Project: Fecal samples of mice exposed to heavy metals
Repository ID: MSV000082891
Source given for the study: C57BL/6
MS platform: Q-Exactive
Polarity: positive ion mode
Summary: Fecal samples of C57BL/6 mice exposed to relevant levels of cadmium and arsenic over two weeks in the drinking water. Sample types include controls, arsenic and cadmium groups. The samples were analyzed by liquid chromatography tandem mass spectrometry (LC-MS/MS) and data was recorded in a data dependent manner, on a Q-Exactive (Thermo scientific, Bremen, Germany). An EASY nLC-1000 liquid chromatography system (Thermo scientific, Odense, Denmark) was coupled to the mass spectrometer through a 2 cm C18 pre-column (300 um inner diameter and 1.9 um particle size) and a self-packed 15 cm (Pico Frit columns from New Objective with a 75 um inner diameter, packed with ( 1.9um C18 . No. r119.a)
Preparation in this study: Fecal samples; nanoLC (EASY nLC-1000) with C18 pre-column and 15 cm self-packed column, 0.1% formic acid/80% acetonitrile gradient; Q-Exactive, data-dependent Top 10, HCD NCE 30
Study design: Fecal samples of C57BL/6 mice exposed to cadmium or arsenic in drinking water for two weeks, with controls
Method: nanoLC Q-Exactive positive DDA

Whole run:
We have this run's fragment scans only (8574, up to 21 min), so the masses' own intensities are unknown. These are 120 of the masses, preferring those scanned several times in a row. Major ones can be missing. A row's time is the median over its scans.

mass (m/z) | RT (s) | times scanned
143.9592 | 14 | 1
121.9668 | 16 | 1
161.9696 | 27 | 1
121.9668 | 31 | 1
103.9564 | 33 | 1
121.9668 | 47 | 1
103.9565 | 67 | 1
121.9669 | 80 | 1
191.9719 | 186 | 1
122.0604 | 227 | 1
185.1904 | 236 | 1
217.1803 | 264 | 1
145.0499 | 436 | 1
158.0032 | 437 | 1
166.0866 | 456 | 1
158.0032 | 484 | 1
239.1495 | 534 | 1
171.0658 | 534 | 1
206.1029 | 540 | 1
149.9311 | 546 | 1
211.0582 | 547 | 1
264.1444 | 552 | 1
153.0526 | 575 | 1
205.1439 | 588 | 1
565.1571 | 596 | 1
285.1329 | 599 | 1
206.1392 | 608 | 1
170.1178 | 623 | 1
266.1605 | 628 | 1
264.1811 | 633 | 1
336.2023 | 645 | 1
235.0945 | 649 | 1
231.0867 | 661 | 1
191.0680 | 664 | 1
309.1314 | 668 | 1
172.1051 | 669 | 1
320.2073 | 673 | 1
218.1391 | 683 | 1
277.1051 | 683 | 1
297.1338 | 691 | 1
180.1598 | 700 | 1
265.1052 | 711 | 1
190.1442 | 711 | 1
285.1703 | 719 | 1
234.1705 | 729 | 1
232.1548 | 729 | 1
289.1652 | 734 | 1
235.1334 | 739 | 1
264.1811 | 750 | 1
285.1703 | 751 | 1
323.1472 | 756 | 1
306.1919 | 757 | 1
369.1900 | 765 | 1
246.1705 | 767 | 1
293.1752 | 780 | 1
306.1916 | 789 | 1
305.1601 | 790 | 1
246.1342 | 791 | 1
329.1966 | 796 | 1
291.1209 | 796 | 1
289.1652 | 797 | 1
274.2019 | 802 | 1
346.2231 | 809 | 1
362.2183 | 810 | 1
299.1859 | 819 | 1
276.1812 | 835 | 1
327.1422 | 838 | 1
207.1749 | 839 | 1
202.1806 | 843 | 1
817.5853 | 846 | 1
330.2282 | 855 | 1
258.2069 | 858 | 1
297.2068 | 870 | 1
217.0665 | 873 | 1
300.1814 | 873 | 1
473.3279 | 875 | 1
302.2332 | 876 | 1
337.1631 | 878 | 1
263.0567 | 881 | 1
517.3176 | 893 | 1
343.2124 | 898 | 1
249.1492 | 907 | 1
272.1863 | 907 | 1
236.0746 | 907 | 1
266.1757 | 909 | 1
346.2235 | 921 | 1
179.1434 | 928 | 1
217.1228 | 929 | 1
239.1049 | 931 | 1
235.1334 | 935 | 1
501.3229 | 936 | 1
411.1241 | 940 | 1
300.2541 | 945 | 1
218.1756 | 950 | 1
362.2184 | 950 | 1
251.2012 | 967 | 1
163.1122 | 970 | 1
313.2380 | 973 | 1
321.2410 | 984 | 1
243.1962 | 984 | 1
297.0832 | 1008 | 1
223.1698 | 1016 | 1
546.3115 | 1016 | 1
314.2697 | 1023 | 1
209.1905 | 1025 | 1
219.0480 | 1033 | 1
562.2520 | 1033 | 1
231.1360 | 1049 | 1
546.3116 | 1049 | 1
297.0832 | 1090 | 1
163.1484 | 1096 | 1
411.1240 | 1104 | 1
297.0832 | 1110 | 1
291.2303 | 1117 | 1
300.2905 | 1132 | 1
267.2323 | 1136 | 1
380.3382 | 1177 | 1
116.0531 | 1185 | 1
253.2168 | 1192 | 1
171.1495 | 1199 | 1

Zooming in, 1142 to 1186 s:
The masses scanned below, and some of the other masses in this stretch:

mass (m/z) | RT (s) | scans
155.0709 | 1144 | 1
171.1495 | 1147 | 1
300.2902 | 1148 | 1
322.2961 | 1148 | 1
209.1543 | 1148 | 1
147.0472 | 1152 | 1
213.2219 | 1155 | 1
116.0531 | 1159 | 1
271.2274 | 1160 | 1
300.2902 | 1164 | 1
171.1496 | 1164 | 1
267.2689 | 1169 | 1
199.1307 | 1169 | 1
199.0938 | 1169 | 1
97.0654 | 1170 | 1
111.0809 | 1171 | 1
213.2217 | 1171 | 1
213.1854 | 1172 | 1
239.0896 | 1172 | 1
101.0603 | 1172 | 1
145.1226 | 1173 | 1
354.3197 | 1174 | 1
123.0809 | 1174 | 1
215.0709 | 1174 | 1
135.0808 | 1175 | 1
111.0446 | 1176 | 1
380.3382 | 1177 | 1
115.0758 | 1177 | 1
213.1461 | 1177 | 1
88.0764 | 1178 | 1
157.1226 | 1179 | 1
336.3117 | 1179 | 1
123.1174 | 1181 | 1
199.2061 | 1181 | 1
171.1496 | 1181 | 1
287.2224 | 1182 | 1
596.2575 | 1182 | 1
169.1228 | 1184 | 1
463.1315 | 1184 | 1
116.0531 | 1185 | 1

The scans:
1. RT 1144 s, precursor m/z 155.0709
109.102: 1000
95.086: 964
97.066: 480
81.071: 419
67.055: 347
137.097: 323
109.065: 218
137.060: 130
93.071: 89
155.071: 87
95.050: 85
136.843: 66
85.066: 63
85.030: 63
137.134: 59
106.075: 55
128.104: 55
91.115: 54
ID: Likely formula C8H10O3 ([M+H]+, ion C8H11O3+). (p = 0.73).
Fragment ions: 67.055 = C5H7+ (C3H4O3 lost) | 81.071 = C6H9+ (C2H2O3 lost) | 85.030 = C4H5O2+ (C4H6O lost) | 85.066 = C5H9O+ (C3H2O2 lost) | 93.071 = C7H9+ (CH2O3 lost) | 95.050 = C6H7O+ (C2H4O2 lost) | 97.066 = C6H9O+ (C2H2O2 lost) | 109.065 = C7H9O+ (CH2O2 lost) | 137.060 = C8H9O2+ (H2O lost) | 155.071 = C8H11O3+ (precursor)

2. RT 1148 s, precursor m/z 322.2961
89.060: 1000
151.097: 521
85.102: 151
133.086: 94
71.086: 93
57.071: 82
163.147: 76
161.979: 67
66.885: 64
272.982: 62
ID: Likely 2-[2-(2-undecoxyethoxy)ethoxy]ethanol, CCCCCCCCCCCOCCOCCOCCO or a close isomer (C17H36O4, [M+NH4]+). (p = 0.71). Class: Organooxygen compounds.
Fragment ions: 57.071 = C4H9+ | 71.086 = C5H11+ | 85.102 = C6H13+ | 151.097 = C6H15O4+

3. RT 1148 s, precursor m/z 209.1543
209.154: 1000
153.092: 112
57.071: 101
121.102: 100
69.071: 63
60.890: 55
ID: Likely formula C13H20O2 ([M+H]+, ion C13H21O2+). (p = 0.78).
Fragment ions: 57.071 = C4H9+ | 69.071 = C5H9+ | 121.102 = C9H13+ (C4H8O2 lost) | 153.092 = C9H13O2+ (C4H8 lost) | 209.154 = C13H21O2+ (precursor)

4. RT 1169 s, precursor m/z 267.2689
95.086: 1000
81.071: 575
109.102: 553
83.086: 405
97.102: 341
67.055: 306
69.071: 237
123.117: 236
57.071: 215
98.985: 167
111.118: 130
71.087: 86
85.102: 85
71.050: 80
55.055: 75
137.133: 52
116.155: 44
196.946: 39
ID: Tentatively the lipid FOH 18:2 (C18H34O, [M+H]+). (p = 0.53).
Fragment ions: 55.055 = C4H7+ | 57.071 = C4H9+ | 67.055 = C5H7+ | 69.071 = C5H9+ | 71.050 = C4H7O+ | 71.087 = C5H11+ | 81.071 = C6H9+ | 83.086 = C6H11+ | 85.102 = C6H13+ | 95.086 = C7H11+ | 97.102 = C7H13+ | 109.102 = C8H13+ | 111.118 = C8H15+ | 123.117 = C9H15+ | 137.133 = C10H17+

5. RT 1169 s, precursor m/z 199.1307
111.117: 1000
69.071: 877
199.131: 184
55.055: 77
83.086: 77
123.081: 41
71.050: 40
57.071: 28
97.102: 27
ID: Candidate ion formulas, none certain: C9H20NaO3+, score 0.15.

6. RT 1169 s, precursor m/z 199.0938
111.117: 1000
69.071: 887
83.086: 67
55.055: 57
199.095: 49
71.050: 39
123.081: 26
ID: Tentative composition C8H16NaO4+. (p = 0.68).
Fragment ions: 55.055 = C4H7+ | 69.071 = C5H9+ | 83.086 = C6H11+ | 199.095 = C8H16NaO4+ (precursor)

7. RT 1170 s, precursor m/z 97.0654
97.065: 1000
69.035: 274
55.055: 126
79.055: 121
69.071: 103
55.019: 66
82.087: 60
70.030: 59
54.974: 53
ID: The ion is C6H9O+. (p = 1.00).
Fragment ions: 55.019 = C3H3O+ (C3H6 lost) | 55.055 = C4H7+ (C2H2O lost) | 69.035 = C4H5O+ (C2H4 lost) | 69.071 = C5H9+ (CO lost) | 79.055 = C6H7+ (H2O lost) | 97.065 = C6H9O+ (precursor)

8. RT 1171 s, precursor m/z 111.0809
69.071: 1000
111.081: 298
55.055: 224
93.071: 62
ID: Likely formula C7H10O ([M+H]+, ion C7H11O+). (p = 0.83).
Fragment ions: 55.055 = C4H7+ (C3H4O lost) | 69.071 = C5H9+ (C2H2O lost) | 93.071 = C7H9+ (H2O lost) | 111.081 = C7H11O+ (precursor)
Possible structures for C7H10O [M+H]+ (probability): 3-methylhexa-4,5-dien-2-one, C=C=CC(C)C(C)=O: 15% | hepta-1,2-dien-1-one, CCCCC=C=C=O: 9% | 2-ethenylidenepentanal, C=C=C(C=O)CCC: 5% | none of these: 71%

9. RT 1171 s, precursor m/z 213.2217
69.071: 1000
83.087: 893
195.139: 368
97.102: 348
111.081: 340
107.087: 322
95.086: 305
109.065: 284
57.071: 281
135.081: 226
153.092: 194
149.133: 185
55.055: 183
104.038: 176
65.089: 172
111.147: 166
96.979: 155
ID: Likely formula C14H28O ([M+H]+, ion C14H29O+). (p = 0.90).
Fragment ions: 55.055 = C4H7+ | 57.071 = C4H9+ | 69.071 = C5H9+ | 83.087 = C6H11+ | 95.086 = C7H11+ | 97.102 = C7H13+

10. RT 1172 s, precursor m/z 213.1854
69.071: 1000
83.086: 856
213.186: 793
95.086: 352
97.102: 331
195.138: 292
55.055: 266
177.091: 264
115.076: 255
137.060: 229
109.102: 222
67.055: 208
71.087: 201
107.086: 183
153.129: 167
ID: Likely formula C13H24O2 ([M+H]+, ion C13H25O2+). (p = 0.79).
Fragment ions: 55.055 = C4H7+ | 67.055 = C5H7+ | 69.071 = C5H9+ | 71.087 = C5H11+ | 83.086 = C6H11+ | 95.086 = C7H11+ | 97.102 = C7H13+ | 107.086 = C8H11+ | 109.102 = C8H13+ | 115.076 = C6H11O2+ (C7H14 lost) | 153.129 = C10H17O+ (C3H8O lost) | 213.186 = C13H25O2+ (precursor)

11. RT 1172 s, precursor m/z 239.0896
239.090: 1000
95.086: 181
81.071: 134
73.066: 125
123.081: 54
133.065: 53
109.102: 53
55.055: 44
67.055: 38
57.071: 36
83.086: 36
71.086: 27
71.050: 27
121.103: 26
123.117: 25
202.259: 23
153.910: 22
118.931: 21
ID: Likely formula C10H16O5 ([M+Na]+, ion C10H16NaO5+). (p = 0.76).
Fragment ions: 55.055 = C4H7+ | 57.071 = C4H9+ | 67.055 = C5H7+ | 71.050 = C4H7O+ | 71.086 = C5H11+ | 73.066 = C4H9O+ | 81.071 = C6H9+ | 83.086 = C6H11+ | 95.086 = C7H11+ | 109.102 = C8H13+ | 121.103 = C9H13+ | 123.081 = C8H11O+ | 133.065 = C9H9O+ | 239.090 = C10H16NaO5+ (precursor)

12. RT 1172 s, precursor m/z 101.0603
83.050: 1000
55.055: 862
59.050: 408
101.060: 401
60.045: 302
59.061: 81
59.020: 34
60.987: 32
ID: Likely formula C5H8O2 ([M+H]+, ion C5H9O2+). (p = 1.00).
Fragment ions: 55.055 = C4H7+ (CH2O2 lost) | 59.050 = C3H7O+ (C2H2O lost) | 83.050 = C5H7O+ (H2O lost) | 101.060 = C5H9O2+ (precursor)
Possible structures for C5H8O2 [M+H]+ (probability): Gamma-Valerolactone, CC1CCC(=O)O1: 27% | 4-ethyloxetan-2-one, CCC1CC(=O)O1: 4% | 5-valerolactone, O=C1CCCCO1: 4% | pent-2-enoic acid, CCC=CC(=O)O: 4% | none of these: 61%

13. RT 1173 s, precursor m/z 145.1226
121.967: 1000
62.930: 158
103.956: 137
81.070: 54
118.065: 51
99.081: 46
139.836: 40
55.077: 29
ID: Likely formula C8H16O2 ([M+H]+, ion C8H17O2+). Much of the strong signal is not assigned to this ion.

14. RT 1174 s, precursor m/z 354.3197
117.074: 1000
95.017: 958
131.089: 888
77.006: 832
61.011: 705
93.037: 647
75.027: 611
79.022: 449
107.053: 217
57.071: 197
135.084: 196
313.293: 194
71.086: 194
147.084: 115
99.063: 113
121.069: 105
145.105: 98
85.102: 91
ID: Small ions: 85.102 C6H13+, 71.086 C5H11+, 57.071 C4H9+.

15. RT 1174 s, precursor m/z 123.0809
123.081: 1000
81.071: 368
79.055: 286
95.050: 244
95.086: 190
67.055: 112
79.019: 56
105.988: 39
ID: Likely formula C8H10O ([M+H]+, ion C8H11O+). (p = 0.99).
Fragment ions: 67.055 = C5H7+ (C3H4O lost) | 79.019 = C5H3O+ (C3H8 lost) | 79.055 = C6H7+ (C2H4O lost) | 81.071 = C6H9+ (C2H2O lost) | 95.050 = C6H7O+ (C2H4 lost) | 95.086 = C7H11+ (CO lost) | 123.081 = C8H11O+ (precursor)
Possible structures for C8H10O [M+H]+ (probability): 4-Ethylphenol, CCc1ccc(O)cc1: 7% | 1-Phenylethanol, CC(O)c1ccccc1: 7% | 2-Ethylphenol, CCc1ccccc1O: 4% | 2-Methylbenzyl alcohol, Cc1ccccc1CO: 3% | none of these: 79%

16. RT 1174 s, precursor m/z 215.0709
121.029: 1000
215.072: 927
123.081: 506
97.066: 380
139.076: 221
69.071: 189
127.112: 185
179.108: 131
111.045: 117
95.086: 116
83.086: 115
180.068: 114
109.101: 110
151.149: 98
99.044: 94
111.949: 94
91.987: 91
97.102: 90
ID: Likely formula C13H10O3 ([M+H]+, ion C13H11O3+).

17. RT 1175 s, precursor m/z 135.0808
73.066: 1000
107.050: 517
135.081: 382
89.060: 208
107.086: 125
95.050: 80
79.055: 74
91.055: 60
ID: The ion is C9H11O+.

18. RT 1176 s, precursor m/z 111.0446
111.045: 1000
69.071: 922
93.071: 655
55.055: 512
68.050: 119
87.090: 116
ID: Tentative composition C6H7O2+.

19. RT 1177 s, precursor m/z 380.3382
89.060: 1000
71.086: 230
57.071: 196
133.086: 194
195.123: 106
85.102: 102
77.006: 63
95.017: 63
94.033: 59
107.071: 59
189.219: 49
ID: Likely 3,6,9,12-Tetraoxatetracosan-1-ol, CCCCCCCCCCCCOCCOCCOCCOCCO or a close isomer (C20H42O5, [M+NH4]+). (p = 0.80). Class: Organooxygen compounds.
Fragment ions: 57.071 = C4H9+ | 71.086 = C5H11+ | 85.102 = C6H13+ | 107.071 = C4H11O3+ | 195.123 = C8H19O5+

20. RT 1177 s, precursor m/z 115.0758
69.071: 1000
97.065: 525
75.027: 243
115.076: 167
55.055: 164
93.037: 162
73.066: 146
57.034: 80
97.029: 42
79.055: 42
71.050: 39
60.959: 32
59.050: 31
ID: Likely formula C6H10O2 ([M+H]+, ion C6H11O2+). (p = 0.98).
Fragment ions: 55.055 = C4H7+ (C2H4O2 lost) | 57.034 = C3H5O+ (C3H6O lost) | 69.071 = C5H9+ (CH2O2 lost) | 73.066 = C4H9O+ (C2H2O lost) | 79.055 = C6H7+ (2 H2O lost) | 97.065 = C6H9O+ (H2O lost) | 115.076 = C6H11O2+ (precursor)
Possible structures for C6H10O2 [M+H]+ (probability): hex-4-enoic acid, CC=CCCC(=O)O: 7% | 4-methyl-4-pentenoic acid, C=C(C)CCC(=O)O: 5% | Hexane-2,5-dione, CC(=O)CCC(C)=O: 5% | none of these: 83%

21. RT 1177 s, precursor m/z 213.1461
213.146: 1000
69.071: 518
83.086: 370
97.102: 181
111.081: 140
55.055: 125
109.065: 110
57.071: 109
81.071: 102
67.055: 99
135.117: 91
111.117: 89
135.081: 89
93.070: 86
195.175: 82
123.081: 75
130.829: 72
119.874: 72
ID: Small ions: 57.071 C4H9+.

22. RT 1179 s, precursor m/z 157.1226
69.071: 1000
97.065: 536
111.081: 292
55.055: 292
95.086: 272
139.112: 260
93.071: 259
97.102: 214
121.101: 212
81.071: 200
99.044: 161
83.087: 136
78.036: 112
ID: Likely formula C9H16O2 ([M+H]+, ion C9H17O2+). (p = 0.93). Class: Lactones.
Fragment ions: 55.055 = C4H7+ | 69.071 = C5H9+ (C4H8O2 lost) | 81.071 = C6H9+ (C3H8O2 lost) | 83.087 = C6H11+ (C3H6O2 lost) | 93.071 = C7H9+ | 95.086 = C7H11+ (C2H6O2 lost) | 97.065 = C6H9O+ (C3H8O lost) | 97.102 = C7H13+ (C2H4O2 lost) | 99.044 = C5H7O2+ (C4H10 lost) | 111.081 = C7H11O+ (C2H6O lost) | 121.101 = C9H13+ (2 H2O lost) | 139.112 = C9H15O+ (H2O lost)
Possible structures for C9H16O2 [M+H]+ (probability): Hept-trans-2-en-1-yl acetate, CCCCC=CCOC(C)=O: 3% | hex-2-en-1-yl propanoate, CCCC=CCOC(=O)CC: 3% | Delta-nonalactone, CCCCC1CCCC(=O)O1: 3% | Allyl hexanoate, C=CCOC(=O)CCCCC: 3% | none of these: 88%

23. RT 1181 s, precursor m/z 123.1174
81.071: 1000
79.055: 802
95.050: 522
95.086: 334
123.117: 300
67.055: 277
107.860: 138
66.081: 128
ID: The ion is C9H15+. (p = 1.00).
Fragment ions: 67.055 = C5H7+ (C4H8 lost) | 79.055 = C6H7+ (C3H8 lost) | 81.071 = C6H9+ (C3H6 lost) | 95.086 = C7H11+ (C2H4 lost) | 123.117 = C9H15+ (precursor)

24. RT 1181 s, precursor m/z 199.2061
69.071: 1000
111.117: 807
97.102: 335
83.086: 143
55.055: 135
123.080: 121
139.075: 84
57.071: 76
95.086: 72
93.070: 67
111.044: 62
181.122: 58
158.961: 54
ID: Likely formula C13H26O ([M+H]+, ion C13H27O+). (p = 0.95).
Fragment ions: 55.055 = C4H7+ | 57.071 = C4H9+ | 69.071 = C5H9+ | 83.086 = C6H11+ | 95.086 = C7H11+ | 97.102 = C7H13+ | 111.117 = C8H15+ (C5H12O lost)

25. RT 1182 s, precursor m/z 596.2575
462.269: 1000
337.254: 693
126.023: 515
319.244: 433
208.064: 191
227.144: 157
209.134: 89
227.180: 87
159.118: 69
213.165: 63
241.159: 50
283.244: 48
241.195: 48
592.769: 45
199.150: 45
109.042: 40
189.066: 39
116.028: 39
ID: Tentatively 3-Sulfocholyltaurine, CC(CCC(=O)NCCS(=O)(=O)O)C1CCC2C3C(O)CC4CC(OS(=O)(=O)O)CCC4(C)C3CC(O)C12C or a related isomer (C26H45NO10S2, [M+H]+). (p = 0.52). Class: Steroids and steroid derivatives.
Fragment ions: 126.023 = C2H8NO3S+ | 159.118 = C12H15+ | 199.150 = C15H19+ | 208.064 = C7H14NO4S+ | 209.134 = C16H17+ | 213.165 = C16H21+ | 227.144 = C16H19O+ | 227.180 = C17H23+ | 241.159 = C17H21O+ | 283.244 = C21H31+ | 319.244 = C24H31+ | 337.254 = C24H33O+
Possible structures for C26H45NO10S2 [M+H]+ (probability): 3-Sulfocholyltaurine, CC(CCC(=O)NCCS(=O)(=O)O)C1CCC2C3C(O)CC4CC(OS(=O)(=O)O)CCC4(C)C3CC(O)C12C: 26% | CC(CCC(=O)NCCS(=O)(=O)O)C1CCC2C3C(OS(=O)(=O)O)CC4CC(O)CCC4(C)C3CC(O)C12C: 5% | CC(CCC(=O)NCCS(=O)(=O)O)C1CCC2C3C(O)CC4CC(O)CCC4(C)C3CC(OS(=O)(=O)O)C12C (in silico): 4% | CC(CCC(=O)NCCS(=O)(=O)O)C1CCC2C3C(OS(=O)(=O)O)C(O)C4CC(O)CCC4(C)C3CCC12C: 3% | none of these: 62%

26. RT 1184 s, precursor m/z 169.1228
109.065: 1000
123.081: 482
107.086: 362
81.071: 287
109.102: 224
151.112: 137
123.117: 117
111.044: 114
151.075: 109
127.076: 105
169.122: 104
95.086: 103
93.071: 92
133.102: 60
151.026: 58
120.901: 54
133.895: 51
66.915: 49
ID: The ion is C10H17O2+. (p = 1.00).
Fragment ions: 81.071 = C6H9+ (C4H8O2 lost) | 93.071 = C7H9+ (C3H8O2 lost) | 95.086 = C7H11+ (C3H6O2 lost) | 107.086 = C8H11+ (C2H6O2 lost) | 109.065 = C7H9O+ (C3H8O lost) | 109.102 = C8H13+ (C2H4O2 lost) | 111.044 = C6H7O2+ (C4H10 lost) | 123.081 = C8H11O+ (C2H6O lost) | 123.117 = C9H15+ (CH2O2 lost) | 127.076 = C7H11O2+ (C3H6 lost) | 133.102 = C10H13+ (2 H2O lost) | 151.112 = C10H15O+ (H2O lost) | 169.122 = C10H17O2+ (precursor)

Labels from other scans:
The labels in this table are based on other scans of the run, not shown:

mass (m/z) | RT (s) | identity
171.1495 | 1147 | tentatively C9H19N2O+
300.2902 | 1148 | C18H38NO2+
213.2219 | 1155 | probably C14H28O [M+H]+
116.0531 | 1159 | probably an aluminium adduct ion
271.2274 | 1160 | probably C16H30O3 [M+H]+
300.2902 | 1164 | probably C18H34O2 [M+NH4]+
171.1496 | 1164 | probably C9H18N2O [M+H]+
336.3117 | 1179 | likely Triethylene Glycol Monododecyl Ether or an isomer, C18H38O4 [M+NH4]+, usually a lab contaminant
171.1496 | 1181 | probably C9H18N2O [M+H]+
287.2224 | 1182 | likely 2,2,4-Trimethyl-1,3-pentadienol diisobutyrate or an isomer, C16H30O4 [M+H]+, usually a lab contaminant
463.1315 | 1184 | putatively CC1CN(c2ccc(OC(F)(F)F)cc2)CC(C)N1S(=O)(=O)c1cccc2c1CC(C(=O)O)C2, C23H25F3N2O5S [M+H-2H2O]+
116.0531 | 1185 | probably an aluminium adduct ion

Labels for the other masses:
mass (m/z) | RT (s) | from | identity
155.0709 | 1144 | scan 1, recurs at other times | probably C8H10O3 [M+H]+ (perhaps background, or a peak's tail)
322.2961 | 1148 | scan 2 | likely 2-[2-(2-undecoxyethoxy)ethoxy]ethanol or an isomer, C17H36O4 [M+NH4]+, usually a lab contaminant
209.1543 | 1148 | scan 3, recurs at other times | probably C13H20O2 [M+H]+ (perhaps background, or a peak's tail)
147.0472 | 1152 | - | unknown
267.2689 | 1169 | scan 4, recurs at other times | tentatively FOH 18:2, C18H34O [M+H]+ (perhaps background, or a peak's tail)
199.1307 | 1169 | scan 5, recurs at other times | unknown (perhaps background, or a peak's tail)
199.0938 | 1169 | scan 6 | tentatively C8H16NaO4+
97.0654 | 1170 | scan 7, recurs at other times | C6H9O+ (perhaps background, or a peak's tail)
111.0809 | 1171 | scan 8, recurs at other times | probably C7H10O [M+H]+ (perhaps background, or a peak's tail)
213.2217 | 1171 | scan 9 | probably C14H28O [M+H]+
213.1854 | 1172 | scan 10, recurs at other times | probably C13H24O2 [M+H]+ (perhaps background, or a peak's tail)
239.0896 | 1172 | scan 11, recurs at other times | probably C10H16O5 [M+Na]+ (perhaps background, or a peak's tail)
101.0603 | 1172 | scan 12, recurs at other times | probably C5H8O2 [M+H]+ (perhaps background, or a peak's tail)
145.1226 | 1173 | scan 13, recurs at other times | probably C8H16O2 [M+H]+ (the spectrum may be mixed) (perhaps background, or a peak's tail)
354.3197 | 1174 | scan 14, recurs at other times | unknown (perhaps background, or a peak's tail)
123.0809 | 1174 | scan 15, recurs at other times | probably C8H10O [M+H]+ (perhaps background, or a peak's tail)
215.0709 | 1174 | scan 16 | probably C13H10O3 [M+H]+
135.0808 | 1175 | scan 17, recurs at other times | probably C9H11O+ (perhaps background, or a peak's tail)
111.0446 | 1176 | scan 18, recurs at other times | tentatively C6H7O2+ (perhaps background, or a peak's tail)
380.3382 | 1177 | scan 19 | likely 3,6,9,12-Tetraoxatetracosan-1-ol or an isomer, C20H42O5 [M+NH4]+, usually a lab contaminant
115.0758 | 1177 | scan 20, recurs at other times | probably C6H10O2 [M+H]+ (perhaps background, or a peak's tail)
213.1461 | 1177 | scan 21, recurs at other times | unknown (perhaps background, or a peak's tail)
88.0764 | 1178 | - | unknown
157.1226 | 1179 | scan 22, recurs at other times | probably C9H16O2 [M+H]+ (perhaps background, or a peak's tail)
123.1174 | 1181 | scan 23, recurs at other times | C9H15+ (perhaps background, or a peak's tail)
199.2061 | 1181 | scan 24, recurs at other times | probably C13H26O [M+H]+ (perhaps background, or a peak's tail)
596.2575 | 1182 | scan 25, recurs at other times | tentatively 3-Sulfocholyltaurine or an isomer, C26H45NO10S2 [M+H]+ (perhaps background, or a peak's tail)
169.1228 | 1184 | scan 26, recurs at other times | C10H17O2+ (perhaps background, or a peak's tail)